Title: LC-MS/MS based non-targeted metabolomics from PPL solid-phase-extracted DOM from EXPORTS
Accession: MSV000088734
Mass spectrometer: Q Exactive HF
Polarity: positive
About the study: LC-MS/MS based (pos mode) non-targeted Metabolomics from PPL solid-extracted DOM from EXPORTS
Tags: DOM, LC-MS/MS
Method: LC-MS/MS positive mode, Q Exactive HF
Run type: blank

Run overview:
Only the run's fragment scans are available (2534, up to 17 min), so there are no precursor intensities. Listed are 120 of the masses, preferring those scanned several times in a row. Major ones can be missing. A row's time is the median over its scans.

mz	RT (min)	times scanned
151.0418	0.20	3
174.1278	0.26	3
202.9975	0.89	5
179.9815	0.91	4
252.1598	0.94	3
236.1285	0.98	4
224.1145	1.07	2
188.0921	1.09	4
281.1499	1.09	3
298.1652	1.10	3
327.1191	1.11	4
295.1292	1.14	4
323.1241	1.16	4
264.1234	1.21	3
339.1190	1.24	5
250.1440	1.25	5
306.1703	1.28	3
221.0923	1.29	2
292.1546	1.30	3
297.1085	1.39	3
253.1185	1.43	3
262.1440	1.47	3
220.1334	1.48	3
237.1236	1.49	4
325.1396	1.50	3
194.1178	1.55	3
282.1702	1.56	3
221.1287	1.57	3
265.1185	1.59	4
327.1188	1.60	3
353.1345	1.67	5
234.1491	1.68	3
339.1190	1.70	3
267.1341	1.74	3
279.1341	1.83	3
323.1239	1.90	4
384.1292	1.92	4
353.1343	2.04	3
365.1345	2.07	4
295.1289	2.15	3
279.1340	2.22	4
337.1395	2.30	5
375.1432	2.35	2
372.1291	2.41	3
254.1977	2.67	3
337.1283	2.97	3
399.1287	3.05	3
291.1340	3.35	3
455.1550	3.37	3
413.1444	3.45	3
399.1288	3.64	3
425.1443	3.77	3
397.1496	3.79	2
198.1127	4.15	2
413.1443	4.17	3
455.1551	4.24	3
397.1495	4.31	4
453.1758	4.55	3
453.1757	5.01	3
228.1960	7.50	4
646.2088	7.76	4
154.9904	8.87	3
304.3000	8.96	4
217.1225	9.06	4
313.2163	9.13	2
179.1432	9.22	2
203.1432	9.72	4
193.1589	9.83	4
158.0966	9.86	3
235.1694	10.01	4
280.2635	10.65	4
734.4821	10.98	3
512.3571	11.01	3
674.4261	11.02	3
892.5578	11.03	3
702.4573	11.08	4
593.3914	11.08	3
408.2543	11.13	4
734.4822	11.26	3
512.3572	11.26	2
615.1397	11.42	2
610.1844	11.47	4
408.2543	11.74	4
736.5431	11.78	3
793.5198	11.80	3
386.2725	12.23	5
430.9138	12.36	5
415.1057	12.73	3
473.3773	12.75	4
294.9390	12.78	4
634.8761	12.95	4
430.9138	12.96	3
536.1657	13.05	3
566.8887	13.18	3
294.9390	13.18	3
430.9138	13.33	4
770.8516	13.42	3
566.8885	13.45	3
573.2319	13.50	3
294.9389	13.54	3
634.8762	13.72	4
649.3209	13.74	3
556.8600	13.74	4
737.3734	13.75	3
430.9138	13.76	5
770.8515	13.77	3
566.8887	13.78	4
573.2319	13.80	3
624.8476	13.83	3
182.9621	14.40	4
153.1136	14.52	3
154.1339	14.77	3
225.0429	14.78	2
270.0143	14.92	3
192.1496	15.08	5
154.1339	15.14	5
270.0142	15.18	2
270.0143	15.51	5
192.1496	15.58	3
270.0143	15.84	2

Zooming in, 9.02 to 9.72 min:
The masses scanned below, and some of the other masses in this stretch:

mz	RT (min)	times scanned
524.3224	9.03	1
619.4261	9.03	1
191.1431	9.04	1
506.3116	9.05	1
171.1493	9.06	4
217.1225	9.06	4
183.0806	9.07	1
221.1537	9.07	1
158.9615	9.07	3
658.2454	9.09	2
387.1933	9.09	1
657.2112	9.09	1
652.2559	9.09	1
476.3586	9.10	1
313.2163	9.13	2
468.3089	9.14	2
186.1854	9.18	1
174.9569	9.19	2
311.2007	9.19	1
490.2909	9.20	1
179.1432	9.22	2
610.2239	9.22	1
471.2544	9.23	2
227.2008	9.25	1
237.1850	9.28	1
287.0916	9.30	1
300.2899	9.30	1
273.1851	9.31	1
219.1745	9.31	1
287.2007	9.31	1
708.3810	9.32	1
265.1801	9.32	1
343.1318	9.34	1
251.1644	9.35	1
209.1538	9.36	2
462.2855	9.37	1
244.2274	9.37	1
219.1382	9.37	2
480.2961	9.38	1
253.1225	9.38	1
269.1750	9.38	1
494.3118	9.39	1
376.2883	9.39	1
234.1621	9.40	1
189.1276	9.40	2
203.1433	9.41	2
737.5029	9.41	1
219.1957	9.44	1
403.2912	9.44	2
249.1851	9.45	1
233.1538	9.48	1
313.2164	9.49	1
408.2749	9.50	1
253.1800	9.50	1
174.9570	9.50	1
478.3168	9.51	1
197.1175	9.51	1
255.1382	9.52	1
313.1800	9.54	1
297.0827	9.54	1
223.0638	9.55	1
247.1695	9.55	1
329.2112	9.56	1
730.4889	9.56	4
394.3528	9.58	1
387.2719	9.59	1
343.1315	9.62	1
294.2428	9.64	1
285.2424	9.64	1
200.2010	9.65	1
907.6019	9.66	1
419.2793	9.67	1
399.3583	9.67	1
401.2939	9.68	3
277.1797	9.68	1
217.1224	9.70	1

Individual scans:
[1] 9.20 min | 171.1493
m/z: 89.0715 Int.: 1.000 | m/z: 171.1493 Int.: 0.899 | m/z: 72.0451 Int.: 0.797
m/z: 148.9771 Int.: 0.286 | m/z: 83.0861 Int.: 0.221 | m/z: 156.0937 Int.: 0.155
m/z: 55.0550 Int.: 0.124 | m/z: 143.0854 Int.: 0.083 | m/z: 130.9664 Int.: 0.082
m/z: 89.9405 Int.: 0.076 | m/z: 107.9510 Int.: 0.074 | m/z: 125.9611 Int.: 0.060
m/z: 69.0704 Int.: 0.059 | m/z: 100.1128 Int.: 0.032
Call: Tentatively 3-Cyclohexyl-1,1-dimethylurea, CN(C)C(=O)NC1CCCCC1 (C9H18N2O, [M+H]+). (p = 0.55).
Chance of each structure for C9H18N2O [M+H]+: 0.55 3-Cyclohexyl-1,1-dimethylurea, CN(C)C(=O)NC1CCCCC1; 0.45 other
Fragment ions: m/z 55.0550 C4H7+; m/z 69.0704 C5H9+; m/z 72.0451 C3H6NO+ (loss of C6H13N); m/z 83.0861 C6H11+ (loss of C3H8N2O); m/z 89.0715 C3H9N2O+ (loss of C6H10); m/z 171.1493 C9H19N2O+ (precursor)

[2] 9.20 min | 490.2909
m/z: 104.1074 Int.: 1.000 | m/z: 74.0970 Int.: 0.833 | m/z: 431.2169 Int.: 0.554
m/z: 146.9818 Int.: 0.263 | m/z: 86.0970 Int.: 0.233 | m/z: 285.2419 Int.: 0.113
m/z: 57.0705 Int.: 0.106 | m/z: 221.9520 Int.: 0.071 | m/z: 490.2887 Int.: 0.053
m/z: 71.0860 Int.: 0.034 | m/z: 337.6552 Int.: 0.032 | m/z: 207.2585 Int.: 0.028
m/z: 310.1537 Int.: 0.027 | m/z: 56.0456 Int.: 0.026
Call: A weak lead: LPC 14:0, C22H46NO7P, [M+Na]+. (p = 0.60).
Fragment ions: m/z 57.0705 C4H9+; m/z 74.0970 C4H12N+; m/z 86.0970 C5H12N+; m/z 104.1074 C5H14NO+; m/z 146.9818 C2H5NaO4P+; m/z 490.2887 C22H46NNaO7P+ (precursor)

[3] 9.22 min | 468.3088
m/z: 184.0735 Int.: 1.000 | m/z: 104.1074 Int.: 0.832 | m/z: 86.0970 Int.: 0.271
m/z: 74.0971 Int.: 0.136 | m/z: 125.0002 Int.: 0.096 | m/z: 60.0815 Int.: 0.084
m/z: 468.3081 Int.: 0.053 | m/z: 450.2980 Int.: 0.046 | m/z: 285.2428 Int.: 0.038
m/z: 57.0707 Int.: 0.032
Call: Elutes with scan 2, and the two masses fit one molecule, C22H46NO7P, as [M+Na]+ there and [M+H]+ here. LPC 14:0, C22H46NO7P, [M+H]+; lysophosphatidylcholine by its class-specific fragments.
Fragment ions: m/z 60.0815 C3H10N+; m/z 74.0971 C4H12N+; m/z 86.0970 C5H12N+; m/z 104.1074 C5H14NO+; m/z 125.0002 C2H6O4P+; m/z 184.0735 C5H15NO4P+; m/z 468.3081 C22H47NO7P+ (precursor)

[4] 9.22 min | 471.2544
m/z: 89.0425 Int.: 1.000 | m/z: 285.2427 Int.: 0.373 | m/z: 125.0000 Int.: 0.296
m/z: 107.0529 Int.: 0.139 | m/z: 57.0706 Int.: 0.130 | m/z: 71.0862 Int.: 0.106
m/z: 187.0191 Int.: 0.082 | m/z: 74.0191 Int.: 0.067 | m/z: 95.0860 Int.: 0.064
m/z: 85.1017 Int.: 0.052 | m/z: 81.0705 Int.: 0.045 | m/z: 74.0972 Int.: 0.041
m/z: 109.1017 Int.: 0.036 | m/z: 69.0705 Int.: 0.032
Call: Ion formula probably C21H44O7PS+. (p = 0.54).
Fragment ions: m/z 57.0706 C4H9+; m/z 71.0862 C5H11+; m/z 81.0705 C6H9+; m/z 85.1017 C6H13+; m/z 89.0425 C4H9S+; m/z 95.0860 C7H11+; m/z 107.0529 C4H11OS+; m/z 125.0000 C2H6O4P+; m/z 285.2427 C17H33O3+

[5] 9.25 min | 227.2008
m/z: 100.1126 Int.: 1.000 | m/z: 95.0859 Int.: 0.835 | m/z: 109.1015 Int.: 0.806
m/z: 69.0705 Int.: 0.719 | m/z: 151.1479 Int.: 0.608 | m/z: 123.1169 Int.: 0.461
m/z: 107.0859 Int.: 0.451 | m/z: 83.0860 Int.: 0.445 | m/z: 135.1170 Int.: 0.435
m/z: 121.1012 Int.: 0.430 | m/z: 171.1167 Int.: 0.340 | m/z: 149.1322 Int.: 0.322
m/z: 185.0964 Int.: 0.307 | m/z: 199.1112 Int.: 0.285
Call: Ion C14H27O2+, likely [M+H]+ of C14H26O2; structure open. (p = 0.89).
Fragment ions: m/z 69.0705 C5H9+; m/z 83.0860 C6H11+; m/z 95.0859 C7H11+; m/z 107.0859 C8H11+; m/z 109.1015 C8H13+; m/z 121.1012 C9H13+; m/z 123.1169 C9H15+; m/z 149.1322 C11H17+; m/z 151.1479 C11H19+ (loss of C3H8O2)

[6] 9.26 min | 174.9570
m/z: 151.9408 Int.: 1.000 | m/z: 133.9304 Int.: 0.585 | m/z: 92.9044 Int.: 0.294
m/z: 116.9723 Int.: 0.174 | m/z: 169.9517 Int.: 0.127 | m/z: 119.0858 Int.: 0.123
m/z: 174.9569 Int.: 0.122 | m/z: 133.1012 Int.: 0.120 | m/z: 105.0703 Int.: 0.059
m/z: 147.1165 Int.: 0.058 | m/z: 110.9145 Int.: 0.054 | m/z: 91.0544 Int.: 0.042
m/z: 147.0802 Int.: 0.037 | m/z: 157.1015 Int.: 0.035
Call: Likely inorganic or metal-containing ion. (p = 0.80)

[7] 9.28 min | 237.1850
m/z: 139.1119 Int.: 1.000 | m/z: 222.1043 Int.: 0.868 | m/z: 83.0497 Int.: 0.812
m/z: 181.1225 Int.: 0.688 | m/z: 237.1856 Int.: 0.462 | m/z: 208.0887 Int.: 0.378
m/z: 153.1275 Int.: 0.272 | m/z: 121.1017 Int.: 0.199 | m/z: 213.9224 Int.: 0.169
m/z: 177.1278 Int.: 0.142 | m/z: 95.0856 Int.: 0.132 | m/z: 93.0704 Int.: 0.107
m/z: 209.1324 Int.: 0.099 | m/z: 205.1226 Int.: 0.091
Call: Ion C15H25O2+, likely [M+H]+ of C15H24O2; structure open. (p = 0.89).
Fragment ions: m/z 83.0497 C5H7O+; m/z 93.0704 C7H9+; m/z 95.0856 C7H11+; m/z 121.1017 C9H13+; m/z 139.1119 C9H15O+ (loss of C6H10O); m/z 153.1275 C10H17O+ (loss of C5H8O); m/z 177.1278 C12H17O+ (loss of C3H8O); m/z 181.1225 C11H17O2+ (loss of C4H8); m/z 237.1856 C15H25O2+ (precursor)

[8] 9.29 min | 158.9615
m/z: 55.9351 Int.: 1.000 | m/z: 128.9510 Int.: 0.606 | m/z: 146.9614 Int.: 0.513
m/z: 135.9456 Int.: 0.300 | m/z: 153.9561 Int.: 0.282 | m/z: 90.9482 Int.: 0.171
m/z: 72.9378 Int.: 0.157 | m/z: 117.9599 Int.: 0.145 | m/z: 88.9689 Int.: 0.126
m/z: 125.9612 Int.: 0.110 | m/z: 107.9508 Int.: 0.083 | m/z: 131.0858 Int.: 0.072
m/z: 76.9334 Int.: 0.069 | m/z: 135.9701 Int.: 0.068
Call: Likely salt cluster ion. (p = 0.80)

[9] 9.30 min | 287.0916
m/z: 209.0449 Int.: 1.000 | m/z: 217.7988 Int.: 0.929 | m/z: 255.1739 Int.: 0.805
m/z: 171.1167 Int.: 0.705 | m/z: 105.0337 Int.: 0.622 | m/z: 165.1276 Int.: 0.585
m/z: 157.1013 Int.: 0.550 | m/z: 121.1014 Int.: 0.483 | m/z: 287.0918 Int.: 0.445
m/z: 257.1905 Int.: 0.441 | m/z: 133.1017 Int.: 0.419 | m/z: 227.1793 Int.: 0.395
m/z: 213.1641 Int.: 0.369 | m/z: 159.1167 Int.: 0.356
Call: Precursor loses C6H6 to 209.0449. Fragments with one fitting formula: 157.1013 C12H13+, 133.1017 C10H13+.

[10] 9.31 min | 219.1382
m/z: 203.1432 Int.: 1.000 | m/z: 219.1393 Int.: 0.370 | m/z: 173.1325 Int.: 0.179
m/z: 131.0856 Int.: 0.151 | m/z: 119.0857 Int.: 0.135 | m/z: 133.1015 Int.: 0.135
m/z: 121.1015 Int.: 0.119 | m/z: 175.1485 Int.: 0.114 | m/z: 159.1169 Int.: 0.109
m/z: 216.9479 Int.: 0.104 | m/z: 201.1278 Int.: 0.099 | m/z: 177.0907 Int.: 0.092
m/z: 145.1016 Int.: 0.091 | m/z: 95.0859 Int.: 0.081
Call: Composition C14H19O2+; not identified further.

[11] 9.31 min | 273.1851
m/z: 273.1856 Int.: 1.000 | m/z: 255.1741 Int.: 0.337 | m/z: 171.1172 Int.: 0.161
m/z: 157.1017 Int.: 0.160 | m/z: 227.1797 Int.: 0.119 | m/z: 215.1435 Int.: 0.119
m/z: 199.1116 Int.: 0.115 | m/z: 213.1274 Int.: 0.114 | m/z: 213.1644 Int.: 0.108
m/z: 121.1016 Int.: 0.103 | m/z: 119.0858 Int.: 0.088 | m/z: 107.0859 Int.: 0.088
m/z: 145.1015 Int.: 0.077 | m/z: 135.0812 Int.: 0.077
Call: Composition C18H25O2+; not identified further. (p = 1.00).
Fragment ions: m/z 107.0859 C8H11+; m/z 119.0858 C9H11+; m/z 121.1016 C9H13+; m/z 135.0812 C9H11O+; m/z 145.1015 C11H13+; m/z 157.1017 C12H13+; m/z 171.1172 C13H15+; m/z 199.1116 C14H15O+ (loss of C4H10O); m/z 213.1274 C15H17O+ (loss of C3H8O); m/z 213.1644 C16H21+ (loss of C2H4O2); m/z 215.1435 C15H19O+ (loss of C3H6O); m/z 227.1797 C17H23+ (loss of CH2O2); m/z 273.1856 C18H25O2+ (precursor)

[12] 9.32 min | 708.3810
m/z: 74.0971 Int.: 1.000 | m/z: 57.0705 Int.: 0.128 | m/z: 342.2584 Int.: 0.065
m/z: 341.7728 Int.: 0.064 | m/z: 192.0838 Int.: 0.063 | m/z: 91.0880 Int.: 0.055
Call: Fragments with one fitting formula: 74.0971 C4H12N+, 57.0705 C4H9+.

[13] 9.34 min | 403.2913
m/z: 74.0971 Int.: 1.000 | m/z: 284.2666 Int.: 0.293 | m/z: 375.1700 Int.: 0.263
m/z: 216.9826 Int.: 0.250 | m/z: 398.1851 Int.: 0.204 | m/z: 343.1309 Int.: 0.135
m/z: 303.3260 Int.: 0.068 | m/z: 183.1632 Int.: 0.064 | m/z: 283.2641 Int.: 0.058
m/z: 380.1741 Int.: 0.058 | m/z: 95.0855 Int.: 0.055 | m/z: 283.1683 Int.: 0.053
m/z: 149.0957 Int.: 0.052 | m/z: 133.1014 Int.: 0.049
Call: Fragments with one fitting formula: 95.0855 C7H11+, 74.0971 C4H12N+.

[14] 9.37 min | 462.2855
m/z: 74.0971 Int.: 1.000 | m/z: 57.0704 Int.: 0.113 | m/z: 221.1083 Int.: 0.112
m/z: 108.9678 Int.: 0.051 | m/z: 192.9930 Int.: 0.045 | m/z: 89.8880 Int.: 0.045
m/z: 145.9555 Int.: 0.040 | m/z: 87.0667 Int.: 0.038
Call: Ion formula probably C26H40NO6+. (p = 0.73).
Fragment ions: m/z 57.0704 C4H9+

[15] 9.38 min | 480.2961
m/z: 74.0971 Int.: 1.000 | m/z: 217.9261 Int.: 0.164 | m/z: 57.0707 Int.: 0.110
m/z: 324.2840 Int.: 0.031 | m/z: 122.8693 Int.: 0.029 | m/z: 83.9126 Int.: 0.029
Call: Ion formula probably C26H42NO7+. This ion alone may not settle the call. (p = 0.69).
Fragment ions: m/z 57.0707 C4H9+; m/z 74.0971 C4H12N+

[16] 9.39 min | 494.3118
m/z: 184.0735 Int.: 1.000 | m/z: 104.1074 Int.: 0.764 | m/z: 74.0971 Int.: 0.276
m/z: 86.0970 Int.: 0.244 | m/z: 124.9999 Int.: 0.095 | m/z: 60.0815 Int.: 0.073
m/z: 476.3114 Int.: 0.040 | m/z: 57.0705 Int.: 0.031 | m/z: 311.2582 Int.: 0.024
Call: Ranked ion formulas (unconfirmed): C27H44NO7+, score 0.73. Assuming C27H44NO7+: assigned product ions: 104.1074 C5H14NO+, 86.0970 C5H12N+, 74.0971 C4H12N+, 60.0815 C3H10N+.

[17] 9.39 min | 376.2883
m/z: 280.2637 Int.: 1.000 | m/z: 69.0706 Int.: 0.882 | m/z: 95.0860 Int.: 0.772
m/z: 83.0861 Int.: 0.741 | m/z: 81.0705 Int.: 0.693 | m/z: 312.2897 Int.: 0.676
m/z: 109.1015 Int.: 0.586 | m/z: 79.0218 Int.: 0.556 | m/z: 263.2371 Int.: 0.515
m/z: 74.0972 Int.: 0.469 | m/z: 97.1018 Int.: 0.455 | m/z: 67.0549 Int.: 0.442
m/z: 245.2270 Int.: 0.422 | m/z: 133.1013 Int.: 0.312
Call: Ranked ion formulas (unconfirmed): C20H42NO3S+, score 0.58. Top candidate: [M+H]+ of C20H41NO3S. Assuming C20H42NO3S+: assigned product ions: 280.2637 C18H34NO+, 263.2371 C18H31O+, 245.2270 C18H29+, 133.1013 C10H13+, 109.1015 C8H13+, 97.1018 C7H13+, 95.0860 C7H11+, 83.0861 C6H11+, 81.0705 C6H9+, 79.0218 C2H7OS+, 74.0972 C4H12N+, 69.0706 C5H9+, 67.0549 C5H7+.

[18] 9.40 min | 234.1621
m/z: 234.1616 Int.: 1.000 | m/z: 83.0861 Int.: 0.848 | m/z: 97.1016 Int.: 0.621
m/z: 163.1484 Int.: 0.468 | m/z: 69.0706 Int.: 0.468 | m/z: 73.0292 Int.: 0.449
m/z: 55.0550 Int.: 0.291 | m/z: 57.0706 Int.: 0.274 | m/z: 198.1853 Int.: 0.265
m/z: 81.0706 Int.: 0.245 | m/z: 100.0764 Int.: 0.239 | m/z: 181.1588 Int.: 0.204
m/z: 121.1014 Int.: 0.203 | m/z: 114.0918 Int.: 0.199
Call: Ion formula probably C12H25ClNO+. (p = 0.54).
Chance of each structure for C12H24ClNO [M+H]+: 0.37 12-chlorododecanamide, NC(=O)CCCCCCCCCCCCl; 0.63 other
Fragment ions: m/z 55.0550 C4H7+; m/z 57.0706 C4H9+; m/z 69.0706 C5H9+; m/z 81.0706 C6H9+; m/z 83.0861 C6H11+; m/z 97.1016 C7H13+; m/z 100.0764 C5H10NO+; m/z 114.0918 C6H12NO+; m/z 121.1014 C9H13+; m/z 198.1853 C12H24NO+ (loss of HCl); m/z 234.1616 C12H25ClNO+ (precursor)

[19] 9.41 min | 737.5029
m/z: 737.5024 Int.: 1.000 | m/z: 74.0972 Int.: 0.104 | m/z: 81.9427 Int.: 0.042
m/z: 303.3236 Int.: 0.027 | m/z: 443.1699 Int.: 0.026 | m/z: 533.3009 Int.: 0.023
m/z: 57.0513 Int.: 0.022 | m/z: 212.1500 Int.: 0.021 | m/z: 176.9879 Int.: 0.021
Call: Ion formula probably C36H74NaO13+. This ion alone may not settle the call.

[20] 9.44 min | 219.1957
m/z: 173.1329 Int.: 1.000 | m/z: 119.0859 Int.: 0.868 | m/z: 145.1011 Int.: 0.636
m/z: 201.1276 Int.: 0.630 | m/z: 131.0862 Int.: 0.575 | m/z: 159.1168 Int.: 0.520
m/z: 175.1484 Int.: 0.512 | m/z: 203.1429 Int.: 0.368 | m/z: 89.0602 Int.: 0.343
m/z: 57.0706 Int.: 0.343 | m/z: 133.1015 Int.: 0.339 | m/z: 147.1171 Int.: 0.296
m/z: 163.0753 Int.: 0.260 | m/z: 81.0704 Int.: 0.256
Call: Ion C12H27O3+, likely [M+H]+ of C12H26O3; structure open.

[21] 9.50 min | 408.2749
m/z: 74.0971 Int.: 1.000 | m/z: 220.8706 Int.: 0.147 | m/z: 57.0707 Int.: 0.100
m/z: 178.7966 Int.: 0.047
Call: Ion formula probably C23H38NO5+. (p = 0.60).
Fragment ions: m/z 57.0707 C4H9+; m/z 74.0971 C4H12N+

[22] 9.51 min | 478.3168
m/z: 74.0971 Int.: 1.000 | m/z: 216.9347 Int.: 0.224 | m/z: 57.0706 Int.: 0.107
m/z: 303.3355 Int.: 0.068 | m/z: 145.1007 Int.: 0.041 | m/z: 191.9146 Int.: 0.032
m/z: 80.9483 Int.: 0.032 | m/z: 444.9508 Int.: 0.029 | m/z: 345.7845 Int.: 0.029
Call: Ranked ion formulas (unconfirmed): C27H44NO6+, score 0.11. Fragments with one fitting formula: 74.0971 C4H12N+.

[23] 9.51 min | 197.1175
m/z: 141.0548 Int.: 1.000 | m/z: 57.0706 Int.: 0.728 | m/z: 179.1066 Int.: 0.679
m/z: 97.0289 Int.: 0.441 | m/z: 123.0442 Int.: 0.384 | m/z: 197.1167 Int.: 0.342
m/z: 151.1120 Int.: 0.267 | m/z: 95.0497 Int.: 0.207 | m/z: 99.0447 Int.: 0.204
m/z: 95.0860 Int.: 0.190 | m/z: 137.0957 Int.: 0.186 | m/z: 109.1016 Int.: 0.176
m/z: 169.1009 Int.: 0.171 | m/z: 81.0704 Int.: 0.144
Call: Ion C11H17O3+, likely [M+H]+ of C11H16O3; structure open. (p = 0.80).
Fragment ions: m/z 57.0706 C4H9+; m/z 81.0704 C6H9+; m/z 95.0497 C6H7O+; m/z 95.0860 C7H11+; m/z 97.0289 C5H5O2+; m/z 99.0447 C5H7O2+ (loss of C6H10O); m/z 109.1016 C8H13+ (loss of C3H4O3); m/z 123.0442 C7H7O2+ (loss of C4H10O); m/z 137.0957 C9H13O+ (loss of C2H4O2); m/z 141.0548 C7H9O3+ (loss of C4H8); m/z 151.1120 C10H15O+ (loss of CH2O2); m/z 179.1066 C11H15O2+ (loss of H2O); m/z 197.1167 C11H17O3+ (precursor)

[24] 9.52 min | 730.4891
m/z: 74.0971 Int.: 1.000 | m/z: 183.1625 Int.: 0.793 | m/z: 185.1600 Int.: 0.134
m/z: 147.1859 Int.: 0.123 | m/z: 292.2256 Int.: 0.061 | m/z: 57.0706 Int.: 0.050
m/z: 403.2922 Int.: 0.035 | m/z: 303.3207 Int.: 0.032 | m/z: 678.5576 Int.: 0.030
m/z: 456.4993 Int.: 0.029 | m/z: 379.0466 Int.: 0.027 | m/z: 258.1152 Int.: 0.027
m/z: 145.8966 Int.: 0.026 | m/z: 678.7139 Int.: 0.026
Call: Ranked ion formulas (unconfirmed): C42H68NO9+, score 0.42. Fragments with one fitting formula: 74.0971 C4H12N+.

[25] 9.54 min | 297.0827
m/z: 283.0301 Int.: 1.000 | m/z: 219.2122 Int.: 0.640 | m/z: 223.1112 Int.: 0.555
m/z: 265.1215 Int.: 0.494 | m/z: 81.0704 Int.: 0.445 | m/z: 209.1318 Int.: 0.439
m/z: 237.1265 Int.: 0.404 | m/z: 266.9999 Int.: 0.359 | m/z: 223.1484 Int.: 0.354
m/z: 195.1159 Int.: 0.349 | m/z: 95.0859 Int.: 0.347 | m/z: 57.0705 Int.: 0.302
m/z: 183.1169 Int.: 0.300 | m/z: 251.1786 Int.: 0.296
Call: Fragments with one fitting formula: 95.0859 C7H11+, 81.0704 C6H9+, 57.0705 C4H9+.

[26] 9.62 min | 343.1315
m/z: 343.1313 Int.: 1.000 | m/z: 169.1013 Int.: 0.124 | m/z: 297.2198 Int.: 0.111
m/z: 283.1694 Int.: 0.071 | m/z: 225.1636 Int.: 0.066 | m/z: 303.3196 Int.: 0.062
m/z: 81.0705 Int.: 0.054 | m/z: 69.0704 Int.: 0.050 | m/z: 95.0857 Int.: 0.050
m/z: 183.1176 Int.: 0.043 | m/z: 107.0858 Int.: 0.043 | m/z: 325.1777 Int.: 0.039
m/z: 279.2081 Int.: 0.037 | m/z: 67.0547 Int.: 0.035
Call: Fragments with one fitting formula: 169.1013 C13H13+, 107.0858 C8H11+, 95.0857 C7H11+, 81.0705 C6H9+, 69.0704 C5H9+, 67.0547 C5H7+.

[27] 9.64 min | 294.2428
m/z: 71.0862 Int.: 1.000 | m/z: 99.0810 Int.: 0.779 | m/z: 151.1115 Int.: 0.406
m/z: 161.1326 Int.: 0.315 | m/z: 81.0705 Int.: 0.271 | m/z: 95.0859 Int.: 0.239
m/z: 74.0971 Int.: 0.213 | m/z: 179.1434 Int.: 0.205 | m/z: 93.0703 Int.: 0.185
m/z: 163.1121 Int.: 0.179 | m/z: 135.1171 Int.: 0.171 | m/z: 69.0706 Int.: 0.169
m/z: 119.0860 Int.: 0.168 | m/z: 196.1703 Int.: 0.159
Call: Composition C18H32NO2+; not identified further. (p = 0.98).
Fragment ions: m/z 69.0706 C5H9+; m/z 71.0862 C5H11+; m/z 81.0705 C6H9+; m/z 93.0703 C7H9+; m/z 95.0859 C7H11+; m/z 99.0810 C6H11O+; m/z 119.0860 C9H11+; m/z 135.1171 C10H15+; m/z 151.1115 C10H15O+; m/z 161.1326 C12H17+; m/z 163.1121 C11H15O+; m/z 179.1434 C12H19O+; m/z 196.1703 C12H22NO+ (loss of C6H10O)

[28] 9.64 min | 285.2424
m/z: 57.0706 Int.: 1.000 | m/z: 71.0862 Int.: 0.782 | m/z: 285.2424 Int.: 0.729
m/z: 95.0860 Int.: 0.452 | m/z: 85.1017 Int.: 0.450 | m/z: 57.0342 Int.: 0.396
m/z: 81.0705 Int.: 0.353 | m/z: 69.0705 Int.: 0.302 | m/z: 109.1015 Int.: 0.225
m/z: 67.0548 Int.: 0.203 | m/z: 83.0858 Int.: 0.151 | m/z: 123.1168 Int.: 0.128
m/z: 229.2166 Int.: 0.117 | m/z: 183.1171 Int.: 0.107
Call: Composition C17H33O3+; not identified further. (p = 1.00).
Fragment ions: m/z 57.0342 C3H5O+; m/z 57.0706 C4H9+; m/z 67.0548 C5H7+; m/z 69.0705 C5H9+; m/z 71.0862 C5H11+; m/z 81.0705 C6H9+; m/z 83.0858 C6H11+; m/z 85.1017 C6H13+; m/z 95.0860 C7H11+; m/z 109.1015 C8H13+; m/z 123.1168 C9H15+; m/z 229.2166 C14H29O2+ (loss of C3H4O); m/z 285.2424 C17H33O3+ (precursor)

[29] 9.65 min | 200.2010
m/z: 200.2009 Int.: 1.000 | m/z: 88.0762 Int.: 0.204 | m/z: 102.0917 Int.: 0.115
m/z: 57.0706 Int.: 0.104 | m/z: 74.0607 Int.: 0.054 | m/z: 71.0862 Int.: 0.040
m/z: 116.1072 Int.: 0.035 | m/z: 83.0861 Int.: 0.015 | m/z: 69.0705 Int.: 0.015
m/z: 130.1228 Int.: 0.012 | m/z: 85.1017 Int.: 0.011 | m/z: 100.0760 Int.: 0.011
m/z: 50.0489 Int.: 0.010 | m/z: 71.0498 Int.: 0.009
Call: Composition C12H26NO+; not identified further. (p = 1.00). Likely class: Fatty Acyls.
Fragment ions: m/z 57.0706 C4H9+; m/z 69.0705 C5H9+; m/z 71.0498 C4H7O+; m/z 71.0862 C5H11+; m/z 74.0607 C3H8NO+; m/z 83.0861 C6H11+; m/z 85.1017 C6H13+; m/z 88.0762 C4H10NO+; m/z 100.0760 C5H10NO+; m/z 102.0917 C5H12NO+ (loss of C7H14); m/z 116.1072 C6H14NO+ (loss of C6H12); m/z 130.1228 C7H16NO+ (loss of C5H10); m/z 200.2009 C12H26NO+ (precursor)

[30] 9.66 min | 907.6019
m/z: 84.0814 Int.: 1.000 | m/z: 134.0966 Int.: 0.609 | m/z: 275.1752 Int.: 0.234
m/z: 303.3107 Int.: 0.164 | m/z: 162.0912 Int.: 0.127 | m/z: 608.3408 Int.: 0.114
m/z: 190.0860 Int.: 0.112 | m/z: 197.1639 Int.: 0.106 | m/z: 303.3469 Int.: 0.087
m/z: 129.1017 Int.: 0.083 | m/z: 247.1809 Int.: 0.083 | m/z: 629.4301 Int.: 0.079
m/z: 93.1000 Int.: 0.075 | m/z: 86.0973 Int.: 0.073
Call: Fragments with one fitting formula: 134.0966 C9H12N+, 84.0814 C5H10N+. Commonly read as 84.0814 (lysine or pipecolate immonium), though other structures fit.

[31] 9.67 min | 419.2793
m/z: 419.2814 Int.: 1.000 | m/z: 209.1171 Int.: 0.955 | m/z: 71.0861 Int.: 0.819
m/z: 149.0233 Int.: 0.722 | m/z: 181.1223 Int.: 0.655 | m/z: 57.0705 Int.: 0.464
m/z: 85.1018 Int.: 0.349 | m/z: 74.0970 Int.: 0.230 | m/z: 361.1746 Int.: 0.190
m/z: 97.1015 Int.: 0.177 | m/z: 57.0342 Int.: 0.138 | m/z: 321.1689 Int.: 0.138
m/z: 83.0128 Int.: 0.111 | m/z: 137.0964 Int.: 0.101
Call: Likely smenopyrone, CCc1oc(C(C)C(O)C(C)C2=C(C)C(=O)C(C)C(C(C)CC)O2)c(C)c(=O)c1C or a close isomer (C25H38O5, [M+H]+). (p = 0.82).
Chance of each structure for C25H38O5 [M+H]+: 0.46 smenopyrone, CCc1oc(C(C)C(O)C(C)C2=C(C)C(=O)C(C)C(C(C)CC)O2)c(C)c(=O)c1C; 0.54 other
Fragment ions: m/z 57.0342 C3H5O+; m/z 57.0705 C4H9+; m/z 71.0861 C5H11+; m/z 83.0128 C4H3O2+; m/z 85.1018 C6H13+; m/z 97.1015 C7H13+; m/z 137.0964 C9H13O+; m/z 149.0233 C8H5O3+; m/z 181.1223 C11H17O2+; m/z 209.1171 C12H17O3+; m/z 419.2814 C25H39O5+ (precursor)

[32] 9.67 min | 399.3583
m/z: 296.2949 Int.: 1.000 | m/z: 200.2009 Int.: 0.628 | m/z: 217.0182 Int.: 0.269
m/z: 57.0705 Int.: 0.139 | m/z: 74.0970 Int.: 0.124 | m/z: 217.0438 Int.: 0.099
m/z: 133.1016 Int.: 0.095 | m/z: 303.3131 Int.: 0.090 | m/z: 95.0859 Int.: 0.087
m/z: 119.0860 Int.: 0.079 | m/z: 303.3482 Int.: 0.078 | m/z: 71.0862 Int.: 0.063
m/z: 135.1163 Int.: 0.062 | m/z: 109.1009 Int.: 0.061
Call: Tentatively pendecamaine, CCCCCCCCCCCCCCCC(=O)NCCC[N+](C)(C)CC(=O)[O-] or a related isomer (C23H46N2O3, [M+H]+). (p = 0.66).
Fragment ions: m/z 57.0705 C4H9+; m/z 71.0862 C5H11+; m/z 74.0970 C4H12N+; m/z 95.0859 C7H11+; m/z 109.1009 C8H13+; m/z 119.0860 C9H11+; m/z 133.1016 C10H13+; m/z 200.2009 C12H26NO+; m/z 296.2949 C19H38NO+

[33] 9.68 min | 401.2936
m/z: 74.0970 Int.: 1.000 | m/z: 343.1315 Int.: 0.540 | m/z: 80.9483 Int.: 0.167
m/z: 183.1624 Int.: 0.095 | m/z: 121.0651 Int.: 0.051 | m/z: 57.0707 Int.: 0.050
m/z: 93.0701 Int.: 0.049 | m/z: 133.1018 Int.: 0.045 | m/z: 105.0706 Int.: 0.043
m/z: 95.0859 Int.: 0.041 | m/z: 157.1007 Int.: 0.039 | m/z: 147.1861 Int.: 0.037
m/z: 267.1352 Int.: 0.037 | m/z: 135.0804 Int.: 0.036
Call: Fragments with one fitting formula: 121.0651 C8H9O+, 74.0970 C4H12N+.

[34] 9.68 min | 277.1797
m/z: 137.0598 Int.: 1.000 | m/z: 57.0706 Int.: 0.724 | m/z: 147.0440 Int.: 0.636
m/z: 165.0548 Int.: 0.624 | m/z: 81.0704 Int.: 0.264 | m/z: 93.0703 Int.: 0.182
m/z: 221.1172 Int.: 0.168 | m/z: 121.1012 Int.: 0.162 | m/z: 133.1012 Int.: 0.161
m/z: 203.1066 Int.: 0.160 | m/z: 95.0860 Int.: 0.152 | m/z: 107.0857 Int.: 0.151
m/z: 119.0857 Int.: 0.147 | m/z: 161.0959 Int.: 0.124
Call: Ion C17H25O3+, likely [M+H]+ of C17H24O3; structure open. (p = 0.77).
Fragment ions: m/z 57.0706 C4H9+; m/z 81.0704 C6H9+; m/z 93.0703 C7H9+; m/z 95.0860 C7H11+; m/z 107.0857 C8H11+; m/z 119.0857 C9H11+; m/z 121.1012 C9H13+; m/z 133.1012 C10H13+; m/z 137.0598 C8H9O2+; m/z 147.0440 C9H7O2+; m/z 161.0959 C11H13O+; m/z 165.0548 C9H9O3+; m/z 203.1066 C13H15O2+ (loss of C4H10O); m/z 221.1172 C13H17O3+ (loss of C4H8)

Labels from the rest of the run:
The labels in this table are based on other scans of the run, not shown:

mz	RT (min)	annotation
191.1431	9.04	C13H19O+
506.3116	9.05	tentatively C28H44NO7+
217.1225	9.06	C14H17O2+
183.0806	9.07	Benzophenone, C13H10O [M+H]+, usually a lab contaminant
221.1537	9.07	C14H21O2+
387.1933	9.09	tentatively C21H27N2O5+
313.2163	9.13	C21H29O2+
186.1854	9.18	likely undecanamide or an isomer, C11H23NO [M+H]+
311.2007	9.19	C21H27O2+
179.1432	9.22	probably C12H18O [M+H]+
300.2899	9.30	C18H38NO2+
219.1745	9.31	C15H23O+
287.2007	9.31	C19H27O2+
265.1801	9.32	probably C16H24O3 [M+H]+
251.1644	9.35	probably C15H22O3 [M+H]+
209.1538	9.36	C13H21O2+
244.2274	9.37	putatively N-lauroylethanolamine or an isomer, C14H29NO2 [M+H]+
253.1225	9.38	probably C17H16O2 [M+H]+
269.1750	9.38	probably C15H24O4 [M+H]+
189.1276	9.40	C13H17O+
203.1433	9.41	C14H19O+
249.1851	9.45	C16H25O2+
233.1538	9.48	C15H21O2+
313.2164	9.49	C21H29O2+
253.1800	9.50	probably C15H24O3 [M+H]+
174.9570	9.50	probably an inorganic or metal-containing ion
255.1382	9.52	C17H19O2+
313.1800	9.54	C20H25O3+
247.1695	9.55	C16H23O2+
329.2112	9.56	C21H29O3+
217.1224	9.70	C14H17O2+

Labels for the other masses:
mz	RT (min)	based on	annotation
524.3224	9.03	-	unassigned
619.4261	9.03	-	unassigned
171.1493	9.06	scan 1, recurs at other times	tentatively 3-Cyclohexyl-1,1-dimethylurea, C9H18N2O [M+H]+ (perhaps background, or a peak's tail)
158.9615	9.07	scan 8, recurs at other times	probably a salt cluster ion (perhaps background, or a peak's tail)
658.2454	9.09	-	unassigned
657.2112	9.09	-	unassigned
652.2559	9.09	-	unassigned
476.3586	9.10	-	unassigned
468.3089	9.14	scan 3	LPC 14:0, C22H46NO7P [M+H]+
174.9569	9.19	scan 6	probably an inorganic or metal-containing ion
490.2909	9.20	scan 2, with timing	probably [M+Na]+ of the molecule that gives 468.3089 (LPC 14:0)
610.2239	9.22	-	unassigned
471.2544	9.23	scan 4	tentatively C21H44O7PS+
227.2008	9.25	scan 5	probably C14H26O2 [M+H]+
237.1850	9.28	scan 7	probably C15H24O2 [M+H]+
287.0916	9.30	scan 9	unassigned
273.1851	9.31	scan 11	C18H25O2+
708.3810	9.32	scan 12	unassigned
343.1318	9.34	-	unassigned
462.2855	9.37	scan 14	tentatively C26H40NO6+
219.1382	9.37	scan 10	probably C14H19O2+
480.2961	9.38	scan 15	tentatively C26H42NO7+
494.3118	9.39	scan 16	unassigned
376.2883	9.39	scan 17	unassigned
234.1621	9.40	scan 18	tentatively C12H25ClNO+
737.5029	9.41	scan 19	tentatively C36H74NaO13+
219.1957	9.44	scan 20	probably C12H26O3 [M+H]+
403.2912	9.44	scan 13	unassigned
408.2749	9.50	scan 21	tentatively C23H38NO5+
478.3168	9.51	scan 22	unassigned
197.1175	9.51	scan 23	probably C11H16O3 [M+H]+
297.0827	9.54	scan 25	unassigned
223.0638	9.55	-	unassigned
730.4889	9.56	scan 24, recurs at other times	unassigned (perhaps background, or a peak's tail)
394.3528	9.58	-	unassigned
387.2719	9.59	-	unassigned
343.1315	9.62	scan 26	unassigned
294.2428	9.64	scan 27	C18H32NO2+
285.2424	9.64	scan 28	C17H33O3+
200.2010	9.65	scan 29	C12H26NO+
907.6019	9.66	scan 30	unassigned
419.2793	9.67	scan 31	likely smenopyrone or an isomer, C25H38O5 [M+H]+
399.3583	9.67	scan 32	tentatively pendecamaine or an isomer, C23H46N2O3 [M+H]+, usually a lab contaminant
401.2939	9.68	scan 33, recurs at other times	unassigned (perhaps background, or a peak's tail)
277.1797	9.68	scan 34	probably C17H24O3 [M+H]+

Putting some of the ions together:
- At 9.14 min, 2 masses probably come from one molecule, LPC 14:0 (C22H46NO7P): 468.3089 [M+H]+ and 490.2909 [M+Na]+.